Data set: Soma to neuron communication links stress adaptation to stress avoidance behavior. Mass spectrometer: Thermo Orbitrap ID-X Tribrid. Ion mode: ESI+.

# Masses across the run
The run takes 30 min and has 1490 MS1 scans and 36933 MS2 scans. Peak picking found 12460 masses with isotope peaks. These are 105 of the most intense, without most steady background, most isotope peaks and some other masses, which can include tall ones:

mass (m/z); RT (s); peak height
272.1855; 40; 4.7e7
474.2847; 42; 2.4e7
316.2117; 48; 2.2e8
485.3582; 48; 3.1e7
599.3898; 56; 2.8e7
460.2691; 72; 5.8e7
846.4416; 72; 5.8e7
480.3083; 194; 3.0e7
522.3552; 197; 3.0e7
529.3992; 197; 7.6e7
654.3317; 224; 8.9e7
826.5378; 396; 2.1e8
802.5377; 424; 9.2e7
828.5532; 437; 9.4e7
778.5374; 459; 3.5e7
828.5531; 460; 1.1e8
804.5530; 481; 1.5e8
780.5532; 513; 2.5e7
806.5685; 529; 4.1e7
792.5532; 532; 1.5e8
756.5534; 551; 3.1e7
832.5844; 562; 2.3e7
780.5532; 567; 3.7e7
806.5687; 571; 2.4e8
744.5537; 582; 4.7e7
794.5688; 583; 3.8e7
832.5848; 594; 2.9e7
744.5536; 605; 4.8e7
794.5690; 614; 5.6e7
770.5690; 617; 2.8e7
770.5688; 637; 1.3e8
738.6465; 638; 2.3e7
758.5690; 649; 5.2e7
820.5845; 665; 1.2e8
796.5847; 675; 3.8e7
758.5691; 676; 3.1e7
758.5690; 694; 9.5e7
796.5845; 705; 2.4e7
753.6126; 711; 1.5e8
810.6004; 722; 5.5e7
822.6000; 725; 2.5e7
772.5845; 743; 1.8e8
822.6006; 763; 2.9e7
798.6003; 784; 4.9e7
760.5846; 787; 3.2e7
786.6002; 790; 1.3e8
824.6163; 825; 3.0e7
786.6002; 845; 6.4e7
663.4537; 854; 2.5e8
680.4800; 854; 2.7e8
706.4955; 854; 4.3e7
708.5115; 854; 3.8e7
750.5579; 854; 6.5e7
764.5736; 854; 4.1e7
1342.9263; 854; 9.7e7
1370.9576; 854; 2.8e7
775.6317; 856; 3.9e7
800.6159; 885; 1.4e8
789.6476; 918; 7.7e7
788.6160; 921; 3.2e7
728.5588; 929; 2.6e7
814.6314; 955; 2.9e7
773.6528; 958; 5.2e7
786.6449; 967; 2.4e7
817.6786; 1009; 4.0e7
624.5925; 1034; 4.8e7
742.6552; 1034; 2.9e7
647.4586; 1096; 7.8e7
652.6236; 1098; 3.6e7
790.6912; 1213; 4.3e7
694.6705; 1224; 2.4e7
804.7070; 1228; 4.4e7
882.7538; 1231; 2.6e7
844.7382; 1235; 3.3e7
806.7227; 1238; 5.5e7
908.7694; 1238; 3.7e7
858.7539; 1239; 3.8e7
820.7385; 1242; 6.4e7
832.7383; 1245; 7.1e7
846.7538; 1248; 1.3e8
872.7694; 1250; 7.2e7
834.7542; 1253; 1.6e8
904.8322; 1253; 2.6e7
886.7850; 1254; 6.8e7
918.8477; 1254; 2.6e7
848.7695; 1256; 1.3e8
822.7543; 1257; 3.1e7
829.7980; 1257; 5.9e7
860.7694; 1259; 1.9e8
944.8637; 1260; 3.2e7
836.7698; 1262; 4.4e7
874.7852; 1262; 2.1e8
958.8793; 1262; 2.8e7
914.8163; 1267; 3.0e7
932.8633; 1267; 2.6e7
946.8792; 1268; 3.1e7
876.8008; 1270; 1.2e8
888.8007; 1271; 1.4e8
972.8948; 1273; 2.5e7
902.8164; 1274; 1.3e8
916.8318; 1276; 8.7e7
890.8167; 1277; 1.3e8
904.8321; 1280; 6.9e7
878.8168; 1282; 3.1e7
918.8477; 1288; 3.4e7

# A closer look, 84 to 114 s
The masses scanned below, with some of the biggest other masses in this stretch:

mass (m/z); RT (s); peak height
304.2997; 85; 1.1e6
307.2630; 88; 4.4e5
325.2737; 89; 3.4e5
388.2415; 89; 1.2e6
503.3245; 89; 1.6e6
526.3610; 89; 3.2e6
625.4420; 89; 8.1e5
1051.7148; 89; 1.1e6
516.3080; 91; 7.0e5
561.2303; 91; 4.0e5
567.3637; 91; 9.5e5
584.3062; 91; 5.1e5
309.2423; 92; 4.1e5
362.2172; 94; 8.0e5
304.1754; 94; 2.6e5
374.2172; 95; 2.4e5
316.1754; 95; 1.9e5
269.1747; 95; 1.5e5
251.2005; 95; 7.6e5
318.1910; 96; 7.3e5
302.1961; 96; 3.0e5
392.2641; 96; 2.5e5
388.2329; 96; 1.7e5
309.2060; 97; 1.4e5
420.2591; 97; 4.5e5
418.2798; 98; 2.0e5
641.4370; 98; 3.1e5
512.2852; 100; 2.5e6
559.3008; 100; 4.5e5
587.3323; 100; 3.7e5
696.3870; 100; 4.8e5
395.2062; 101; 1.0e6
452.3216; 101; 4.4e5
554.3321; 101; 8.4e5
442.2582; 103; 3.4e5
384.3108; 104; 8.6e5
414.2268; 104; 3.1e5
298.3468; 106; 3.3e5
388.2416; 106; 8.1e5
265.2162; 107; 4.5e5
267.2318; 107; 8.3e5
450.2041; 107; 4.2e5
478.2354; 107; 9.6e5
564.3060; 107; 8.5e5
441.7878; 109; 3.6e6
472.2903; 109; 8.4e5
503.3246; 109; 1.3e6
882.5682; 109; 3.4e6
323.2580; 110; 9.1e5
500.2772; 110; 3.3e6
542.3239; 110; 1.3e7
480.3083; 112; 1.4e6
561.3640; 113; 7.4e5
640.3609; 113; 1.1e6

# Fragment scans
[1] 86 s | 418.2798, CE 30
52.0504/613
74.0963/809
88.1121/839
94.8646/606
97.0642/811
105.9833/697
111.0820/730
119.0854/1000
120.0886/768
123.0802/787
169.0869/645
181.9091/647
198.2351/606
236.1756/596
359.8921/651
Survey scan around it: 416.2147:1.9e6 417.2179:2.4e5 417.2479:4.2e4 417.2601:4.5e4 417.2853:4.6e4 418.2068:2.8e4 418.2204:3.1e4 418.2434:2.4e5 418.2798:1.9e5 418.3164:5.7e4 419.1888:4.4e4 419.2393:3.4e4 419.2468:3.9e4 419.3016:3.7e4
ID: Ion formula C21H40NO7+; adduct and structure open. This scan alone may not settle the call. The spectrum may be mixed.

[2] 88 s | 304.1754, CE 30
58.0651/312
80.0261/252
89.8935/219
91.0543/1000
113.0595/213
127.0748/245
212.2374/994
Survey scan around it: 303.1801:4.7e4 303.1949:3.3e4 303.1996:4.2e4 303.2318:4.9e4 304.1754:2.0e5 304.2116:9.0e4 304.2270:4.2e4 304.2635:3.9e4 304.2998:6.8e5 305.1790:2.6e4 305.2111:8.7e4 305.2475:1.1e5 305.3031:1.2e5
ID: Ion formula probably C14H26NO6+. The spectrum may be mixed.
Annotated peaks:
- 80.0261 C5H4O+•
- 91.0543 C7H7+
- 113.0595 C6H9O2+
- 127.0748 C7H11O2+

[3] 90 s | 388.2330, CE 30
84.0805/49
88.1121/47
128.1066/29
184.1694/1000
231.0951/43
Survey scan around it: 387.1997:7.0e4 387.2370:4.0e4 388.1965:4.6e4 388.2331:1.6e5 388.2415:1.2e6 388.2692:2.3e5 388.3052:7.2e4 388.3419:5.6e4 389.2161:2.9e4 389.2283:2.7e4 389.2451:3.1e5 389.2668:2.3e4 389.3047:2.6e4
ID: Ion formula probably C19H34NO7+. This scan alone may not settle the call. The spectrum may be mixed.
Annotated peaks:
- 84.0805 C5H10N+
- 88.1121 C5H14N+
- 184.1694 C11H22NO+

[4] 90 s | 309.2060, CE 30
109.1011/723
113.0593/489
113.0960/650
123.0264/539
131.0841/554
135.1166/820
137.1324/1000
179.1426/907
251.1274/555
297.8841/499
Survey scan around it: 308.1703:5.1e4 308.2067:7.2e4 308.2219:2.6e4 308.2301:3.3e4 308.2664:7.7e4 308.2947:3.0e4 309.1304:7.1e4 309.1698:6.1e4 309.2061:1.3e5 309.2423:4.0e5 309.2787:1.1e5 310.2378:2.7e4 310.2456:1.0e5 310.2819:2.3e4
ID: Ion formula probably C18H29O4+. This scan alone may not settle the call. The spectrum may be mixed.
Annotated peaks:
- 109.1011 C8H13+
- 113.0593 C6H9O2+
- 113.0960 C7H13O+
- 135.1166 C10H15+
- 137.1324 C10H17+
- 179.1426 C12H19O+
- 251.1274 C14H19O4+

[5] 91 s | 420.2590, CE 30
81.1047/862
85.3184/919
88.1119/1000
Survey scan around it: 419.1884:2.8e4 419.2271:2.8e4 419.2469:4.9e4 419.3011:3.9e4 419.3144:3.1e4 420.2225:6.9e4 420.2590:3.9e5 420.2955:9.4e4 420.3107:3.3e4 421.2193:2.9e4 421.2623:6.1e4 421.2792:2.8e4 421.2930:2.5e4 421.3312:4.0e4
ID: Ion formula C20H38NO8+; adduct and structure open. This scan alone may not settle the call.

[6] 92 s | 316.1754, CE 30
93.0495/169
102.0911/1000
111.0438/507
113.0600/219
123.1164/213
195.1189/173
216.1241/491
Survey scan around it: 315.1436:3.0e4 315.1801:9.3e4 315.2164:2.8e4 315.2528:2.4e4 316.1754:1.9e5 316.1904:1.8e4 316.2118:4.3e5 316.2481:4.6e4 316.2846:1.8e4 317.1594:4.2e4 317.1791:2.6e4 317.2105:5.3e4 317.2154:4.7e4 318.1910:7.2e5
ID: Ion formula probably C15H26NO6+. The spectrum may be mixed.
Annotated peaks:
- 102.0911 C5H12NO+
- 111.0438 C6H7O2+
- 113.0600 C6H9O2+
- 123.1164 C9H15+

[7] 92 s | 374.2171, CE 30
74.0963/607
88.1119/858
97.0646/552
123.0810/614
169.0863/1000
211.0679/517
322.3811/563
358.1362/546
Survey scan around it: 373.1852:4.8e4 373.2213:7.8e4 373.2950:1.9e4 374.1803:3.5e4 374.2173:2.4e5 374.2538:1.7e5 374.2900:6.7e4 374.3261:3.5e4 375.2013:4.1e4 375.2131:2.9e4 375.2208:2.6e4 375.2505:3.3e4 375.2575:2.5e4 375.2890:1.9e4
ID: Ion formula probably C18H32NO7+. This scan alone may not settle the call. The spectrum may be mixed.
Annotated peaks:
- 74.0963 C4H12N+
- 88.1119 C5H14N+
- 97.0646 C6H9O+
- 123.0810 C8H11O+
- 169.0863 C9H13O3+

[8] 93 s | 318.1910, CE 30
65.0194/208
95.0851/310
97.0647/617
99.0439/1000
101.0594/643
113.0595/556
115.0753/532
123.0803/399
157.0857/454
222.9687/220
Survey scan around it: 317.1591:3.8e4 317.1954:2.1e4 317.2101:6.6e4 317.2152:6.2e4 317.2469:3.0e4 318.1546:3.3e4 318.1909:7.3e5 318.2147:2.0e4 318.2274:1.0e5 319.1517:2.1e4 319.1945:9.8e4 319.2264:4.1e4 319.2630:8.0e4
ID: Ion formula probably C15H28NO6+.
Annotated peaks:
- 95.0851 C7H11+
- 97.0647 C6H9O+
- 99.0439 C5H7O2+
- 101.0594 C5H9O2+
- 113.0595 C6H9O2+
- 115.0753 C6H11O2+
- 123.0803 C8H11O+
- 157.0857 C8H13O3+

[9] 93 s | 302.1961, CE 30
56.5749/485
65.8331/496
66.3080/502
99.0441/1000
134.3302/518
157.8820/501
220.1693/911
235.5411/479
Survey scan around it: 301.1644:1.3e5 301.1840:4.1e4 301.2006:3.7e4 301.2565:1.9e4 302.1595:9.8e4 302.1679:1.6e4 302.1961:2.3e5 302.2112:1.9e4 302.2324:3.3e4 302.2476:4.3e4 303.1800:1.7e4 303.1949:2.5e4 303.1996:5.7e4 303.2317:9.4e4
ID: Ion formula C15H28NO5+; adduct and structure open. Much of the strong signal is not assigned to this ion. The spectrum may be mixed.

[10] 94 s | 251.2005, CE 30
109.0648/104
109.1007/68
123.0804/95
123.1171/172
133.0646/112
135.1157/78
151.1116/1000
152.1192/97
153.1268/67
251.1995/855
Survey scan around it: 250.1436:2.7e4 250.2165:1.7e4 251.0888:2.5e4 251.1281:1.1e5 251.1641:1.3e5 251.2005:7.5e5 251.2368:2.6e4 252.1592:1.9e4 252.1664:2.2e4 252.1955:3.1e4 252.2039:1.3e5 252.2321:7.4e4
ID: Ion formula C16H27O2+; adduct and structure open.
Annotated peaks:
- 109.0648 C7H9O+
- 109.1007 C8H13+
- 123.0804 C8H11O+
- 123.1171 C9H15+
- 133.0646 C9H9O+
- 135.1157 C10H15+
- 151.1116 C10H15O+
- 153.1268 C10H17O+
- 251.1995 C16H27O2+ (precursor)

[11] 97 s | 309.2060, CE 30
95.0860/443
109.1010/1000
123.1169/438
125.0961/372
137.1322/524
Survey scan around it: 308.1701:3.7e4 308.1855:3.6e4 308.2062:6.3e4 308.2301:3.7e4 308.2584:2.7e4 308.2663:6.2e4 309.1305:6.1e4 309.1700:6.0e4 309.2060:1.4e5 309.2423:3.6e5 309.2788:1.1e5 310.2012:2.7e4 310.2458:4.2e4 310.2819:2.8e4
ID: Ion formula C18H29O4+; adduct and structure open.
Structure candidates for C18H28O4 [M+H]+, most likely first:
- 4-hydroxy-6-(4-methyl-2-oxododecyl)pyran-2-one, CCCCCCCCC(C)CC(=O)Cc1cc(O)cc(=O)o1: 0.26
- 4-hydroxy-6-(2-oxotridecyl)pyran-2-one, CCCCCCCCCCCC(=O)Cc1cc(O)cc(=O)o1: 0.16
- CC(C)=CCCC(C)=CCCC(C)=CCOC(=O)CC(=O)O: 0.03
- not listed: 0.55
Annotated peaks:
- 95.0860 C7H11+
- 109.1010 C8H13+
- 123.1169 C9H15+
- 125.0961 C8H13O+
- 137.1322 C10H17+

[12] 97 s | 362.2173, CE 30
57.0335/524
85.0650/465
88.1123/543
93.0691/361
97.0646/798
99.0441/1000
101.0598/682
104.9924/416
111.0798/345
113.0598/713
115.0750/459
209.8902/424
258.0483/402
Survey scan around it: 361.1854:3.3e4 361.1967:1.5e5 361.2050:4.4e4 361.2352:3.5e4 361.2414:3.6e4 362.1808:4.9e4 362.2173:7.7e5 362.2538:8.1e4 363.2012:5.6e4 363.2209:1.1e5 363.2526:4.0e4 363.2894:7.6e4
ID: Ion formula C17H32NO7+; adduct and structure open.
Annotated peaks:
- 57.0335 C3H5O+
- 85.0650 C5H9O+
- 93.0691 C7H9+
- 97.0646 C6H9O+
- 99.0441 C5H7O2+
- 101.0598 C5H9O2+
- 111.0798 C7H11O+
- 113.0598 C6H9O2+
- 115.0750 C6H11O2+

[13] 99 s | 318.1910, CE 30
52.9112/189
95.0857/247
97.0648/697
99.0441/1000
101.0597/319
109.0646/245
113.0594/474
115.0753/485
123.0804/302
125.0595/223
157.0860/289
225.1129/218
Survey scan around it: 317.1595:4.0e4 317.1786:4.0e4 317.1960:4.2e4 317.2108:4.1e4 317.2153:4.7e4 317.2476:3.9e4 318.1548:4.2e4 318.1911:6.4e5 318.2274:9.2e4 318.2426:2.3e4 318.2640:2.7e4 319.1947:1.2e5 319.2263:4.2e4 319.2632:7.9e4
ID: C15H28NO6+; most likely C15H24O6 as [M+NH4]+. No structure assigned.
Annotated peaks:
- 95.0857 C7H11+
- 97.0648 C6H9O+
- 99.0441 C5H7O2+
- 101.0597 C5H9O2+
- 109.0646 C7H9O+
- 113.0594 C6H9O2+
- 115.0753 C6H11O2+
- 123.0804 C8H11O+
- 125.0595 C7H9O2+
- 157.0860 C8H13O3+

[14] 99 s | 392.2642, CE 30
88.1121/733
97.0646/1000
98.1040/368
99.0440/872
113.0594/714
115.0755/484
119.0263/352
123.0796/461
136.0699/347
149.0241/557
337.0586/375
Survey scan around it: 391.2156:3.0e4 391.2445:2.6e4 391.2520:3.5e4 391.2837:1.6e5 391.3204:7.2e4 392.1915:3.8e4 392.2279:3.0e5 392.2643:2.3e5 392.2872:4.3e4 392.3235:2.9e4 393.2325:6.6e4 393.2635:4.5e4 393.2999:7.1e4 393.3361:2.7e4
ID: Ion formula probably C19H38NO7+. The spectrum may be mixed.
Annotated peaks:
- 88.1121 C5H14N+
- 97.0646 C6H9O+
- 99.0440 C5H7O2+
- 113.0594 C6H9O2+
- 115.0755 C6H11O2+
- 123.0796 C8H11O+

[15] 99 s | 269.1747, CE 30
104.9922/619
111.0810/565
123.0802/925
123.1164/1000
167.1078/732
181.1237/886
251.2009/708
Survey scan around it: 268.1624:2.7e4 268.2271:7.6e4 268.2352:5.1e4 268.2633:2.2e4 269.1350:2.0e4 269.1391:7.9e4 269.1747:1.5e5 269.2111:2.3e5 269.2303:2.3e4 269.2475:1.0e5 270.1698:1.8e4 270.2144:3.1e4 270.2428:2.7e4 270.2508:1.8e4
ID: Ion formula probably C15H25O4+. The spectrum may be mixed.

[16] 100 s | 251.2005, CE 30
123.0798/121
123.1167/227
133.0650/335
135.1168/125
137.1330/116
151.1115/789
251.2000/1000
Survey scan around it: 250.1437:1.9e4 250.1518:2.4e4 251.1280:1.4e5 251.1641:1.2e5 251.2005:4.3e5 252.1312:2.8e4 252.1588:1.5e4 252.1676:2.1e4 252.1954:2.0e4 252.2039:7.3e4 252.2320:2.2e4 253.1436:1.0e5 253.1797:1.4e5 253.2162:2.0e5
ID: Ion formula C16H27O2+; adduct and structure open.
Annotated peaks:
- 123.0798 C8H11O+
- 123.1167 C9H15+
- 133.0650 C9H9O+
- 135.1168 C10H15+
- 137.1330 C10H17+
- 151.1115 C10H15O+
- 251.2000 C16H27O2+ (precursor)

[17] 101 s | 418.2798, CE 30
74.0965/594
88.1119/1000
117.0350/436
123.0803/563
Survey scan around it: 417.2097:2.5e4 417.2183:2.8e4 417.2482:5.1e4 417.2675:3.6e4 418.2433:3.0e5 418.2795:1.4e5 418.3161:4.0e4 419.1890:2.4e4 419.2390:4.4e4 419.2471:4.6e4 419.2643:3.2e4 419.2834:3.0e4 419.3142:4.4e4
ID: Ion formula C21H40NO7+; adduct and structure open. This scan alone may not settle the call. The spectrum may be mixed.
Annotated peaks:
- 74.0965 C4H12N+
- 88.1119 C5H14N+
- 123.0803 C8H11O+

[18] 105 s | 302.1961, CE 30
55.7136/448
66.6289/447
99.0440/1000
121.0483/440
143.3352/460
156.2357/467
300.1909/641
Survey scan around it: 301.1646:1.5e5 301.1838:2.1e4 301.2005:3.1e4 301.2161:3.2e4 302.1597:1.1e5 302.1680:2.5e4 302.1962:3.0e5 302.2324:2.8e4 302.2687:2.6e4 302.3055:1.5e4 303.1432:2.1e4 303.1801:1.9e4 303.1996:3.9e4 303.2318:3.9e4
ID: Ion formula probably C15H28NO5+. Much of the strong signal is not assigned to this ion.

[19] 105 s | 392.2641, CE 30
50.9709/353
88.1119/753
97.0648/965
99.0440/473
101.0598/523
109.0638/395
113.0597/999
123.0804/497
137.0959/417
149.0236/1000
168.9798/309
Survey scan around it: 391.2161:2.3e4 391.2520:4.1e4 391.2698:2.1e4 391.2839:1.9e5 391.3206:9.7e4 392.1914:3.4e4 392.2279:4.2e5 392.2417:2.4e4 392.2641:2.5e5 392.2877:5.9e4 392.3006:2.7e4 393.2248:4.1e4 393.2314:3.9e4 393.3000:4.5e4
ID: Ion formula probably C19H38NO7+. The spectrum may be mixed.
Annotated peaks:
- 88.1119 C5H14N+
- 97.0648 C6H9O+
- 99.0440 C5H7O2+
- 101.0598 C5H9O2+
- 109.0638 C7H9O+
- 113.0597 C6H9O2+
- 123.0804 C8H11O+
- 137.0959 C9H13O+
- 149.0236 C8H5O3+

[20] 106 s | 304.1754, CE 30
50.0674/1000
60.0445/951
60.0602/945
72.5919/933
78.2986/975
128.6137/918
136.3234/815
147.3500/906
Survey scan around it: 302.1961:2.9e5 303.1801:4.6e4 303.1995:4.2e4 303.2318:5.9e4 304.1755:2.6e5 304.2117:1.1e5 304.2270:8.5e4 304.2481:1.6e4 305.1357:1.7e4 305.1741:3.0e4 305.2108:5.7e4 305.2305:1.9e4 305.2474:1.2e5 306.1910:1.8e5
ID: Ion formula probably C14H26NO6+. This scan alone may not settle the call. Much of the strong signal is not assigned to this ion.

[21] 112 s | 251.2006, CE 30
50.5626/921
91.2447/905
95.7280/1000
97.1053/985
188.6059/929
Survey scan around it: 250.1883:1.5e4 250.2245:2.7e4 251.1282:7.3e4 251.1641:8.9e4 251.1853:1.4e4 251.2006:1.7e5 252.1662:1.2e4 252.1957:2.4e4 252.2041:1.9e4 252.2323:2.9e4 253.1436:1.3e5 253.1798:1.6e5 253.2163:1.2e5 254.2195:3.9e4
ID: Ion formula probably C16H27O2+. This ion alone may not settle the call. Much of the strong signal is not assigned to this ion. The spectrum may be mixed.

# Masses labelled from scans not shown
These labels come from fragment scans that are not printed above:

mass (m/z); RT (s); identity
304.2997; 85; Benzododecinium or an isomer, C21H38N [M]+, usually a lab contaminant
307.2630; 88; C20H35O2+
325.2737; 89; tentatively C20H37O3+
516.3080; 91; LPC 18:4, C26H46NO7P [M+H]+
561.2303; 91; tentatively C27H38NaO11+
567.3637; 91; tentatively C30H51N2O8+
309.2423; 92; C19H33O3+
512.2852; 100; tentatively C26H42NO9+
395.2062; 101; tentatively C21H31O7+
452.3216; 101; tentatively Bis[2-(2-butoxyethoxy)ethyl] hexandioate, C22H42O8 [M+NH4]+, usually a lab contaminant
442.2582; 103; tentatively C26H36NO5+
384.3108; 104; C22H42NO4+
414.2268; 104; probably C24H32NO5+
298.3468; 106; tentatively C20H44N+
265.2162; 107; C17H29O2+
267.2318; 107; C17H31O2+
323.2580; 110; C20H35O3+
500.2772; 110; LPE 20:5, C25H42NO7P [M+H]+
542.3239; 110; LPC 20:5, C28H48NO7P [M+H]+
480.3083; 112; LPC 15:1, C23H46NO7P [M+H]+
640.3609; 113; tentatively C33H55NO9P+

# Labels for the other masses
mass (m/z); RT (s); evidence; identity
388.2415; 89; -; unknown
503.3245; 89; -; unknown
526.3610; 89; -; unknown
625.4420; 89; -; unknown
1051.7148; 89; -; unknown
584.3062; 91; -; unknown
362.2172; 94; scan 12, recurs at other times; C17H32NO7+ (perhaps background, or a peak's tail)
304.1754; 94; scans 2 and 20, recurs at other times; tentatively C14H26NO6+ (the spectrum may be mixed) (perhaps background, or a peak's tail)
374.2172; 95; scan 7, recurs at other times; tentatively C18H32NO7+ (the spectrum may be mixed) (perhaps background, or a peak's tail)
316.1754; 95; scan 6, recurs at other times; tentatively C15H26NO6+ (the spectrum may be mixed) (perhaps background, or a peak's tail)
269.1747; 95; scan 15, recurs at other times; tentatively C15H25O4+ (the spectrum may be mixed) (perhaps background, or a peak's tail)
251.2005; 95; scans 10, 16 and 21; C16H27O2+
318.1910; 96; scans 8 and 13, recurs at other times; probably C15H24O6 [M+NH4]+ (perhaps background, or a peak's tail)
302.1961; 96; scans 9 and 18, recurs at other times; probably C15H28NO5+ (the spectrum may be mixed) (perhaps background, or a peak's tail)
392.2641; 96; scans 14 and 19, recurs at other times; tentatively C19H38NO7+ (the spectrum may be mixed) (perhaps background, or a peak's tail)
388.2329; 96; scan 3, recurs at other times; tentatively C19H34NO7+ (the spectrum may be mixed) (perhaps background, or a peak's tail)
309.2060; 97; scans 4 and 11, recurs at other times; tentatively C18H29O4+ (the spectrum may be mixed) (perhaps background, or a peak's tail)
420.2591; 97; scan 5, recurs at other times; probably C20H38NO8+ (perhaps background, or a peak's tail)
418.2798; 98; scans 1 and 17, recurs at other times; probably C21H40NO7+ (the spectrum may be mixed) (perhaps background, or a peak's tail)
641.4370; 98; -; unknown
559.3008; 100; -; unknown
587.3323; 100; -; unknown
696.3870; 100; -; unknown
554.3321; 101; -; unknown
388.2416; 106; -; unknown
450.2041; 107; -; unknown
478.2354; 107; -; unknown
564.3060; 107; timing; probably [M+Na]+ of the molecule that gives 542.3239 (LPC 20:5)
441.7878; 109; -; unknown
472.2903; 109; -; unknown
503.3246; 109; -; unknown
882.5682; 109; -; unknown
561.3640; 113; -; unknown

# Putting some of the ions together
- At 110 s, 2 masses probably come from one molecule, LPC 20:5 (C28H48NO7P): 542.3239 [M+H]+ and 564.3060 [M+Na]+.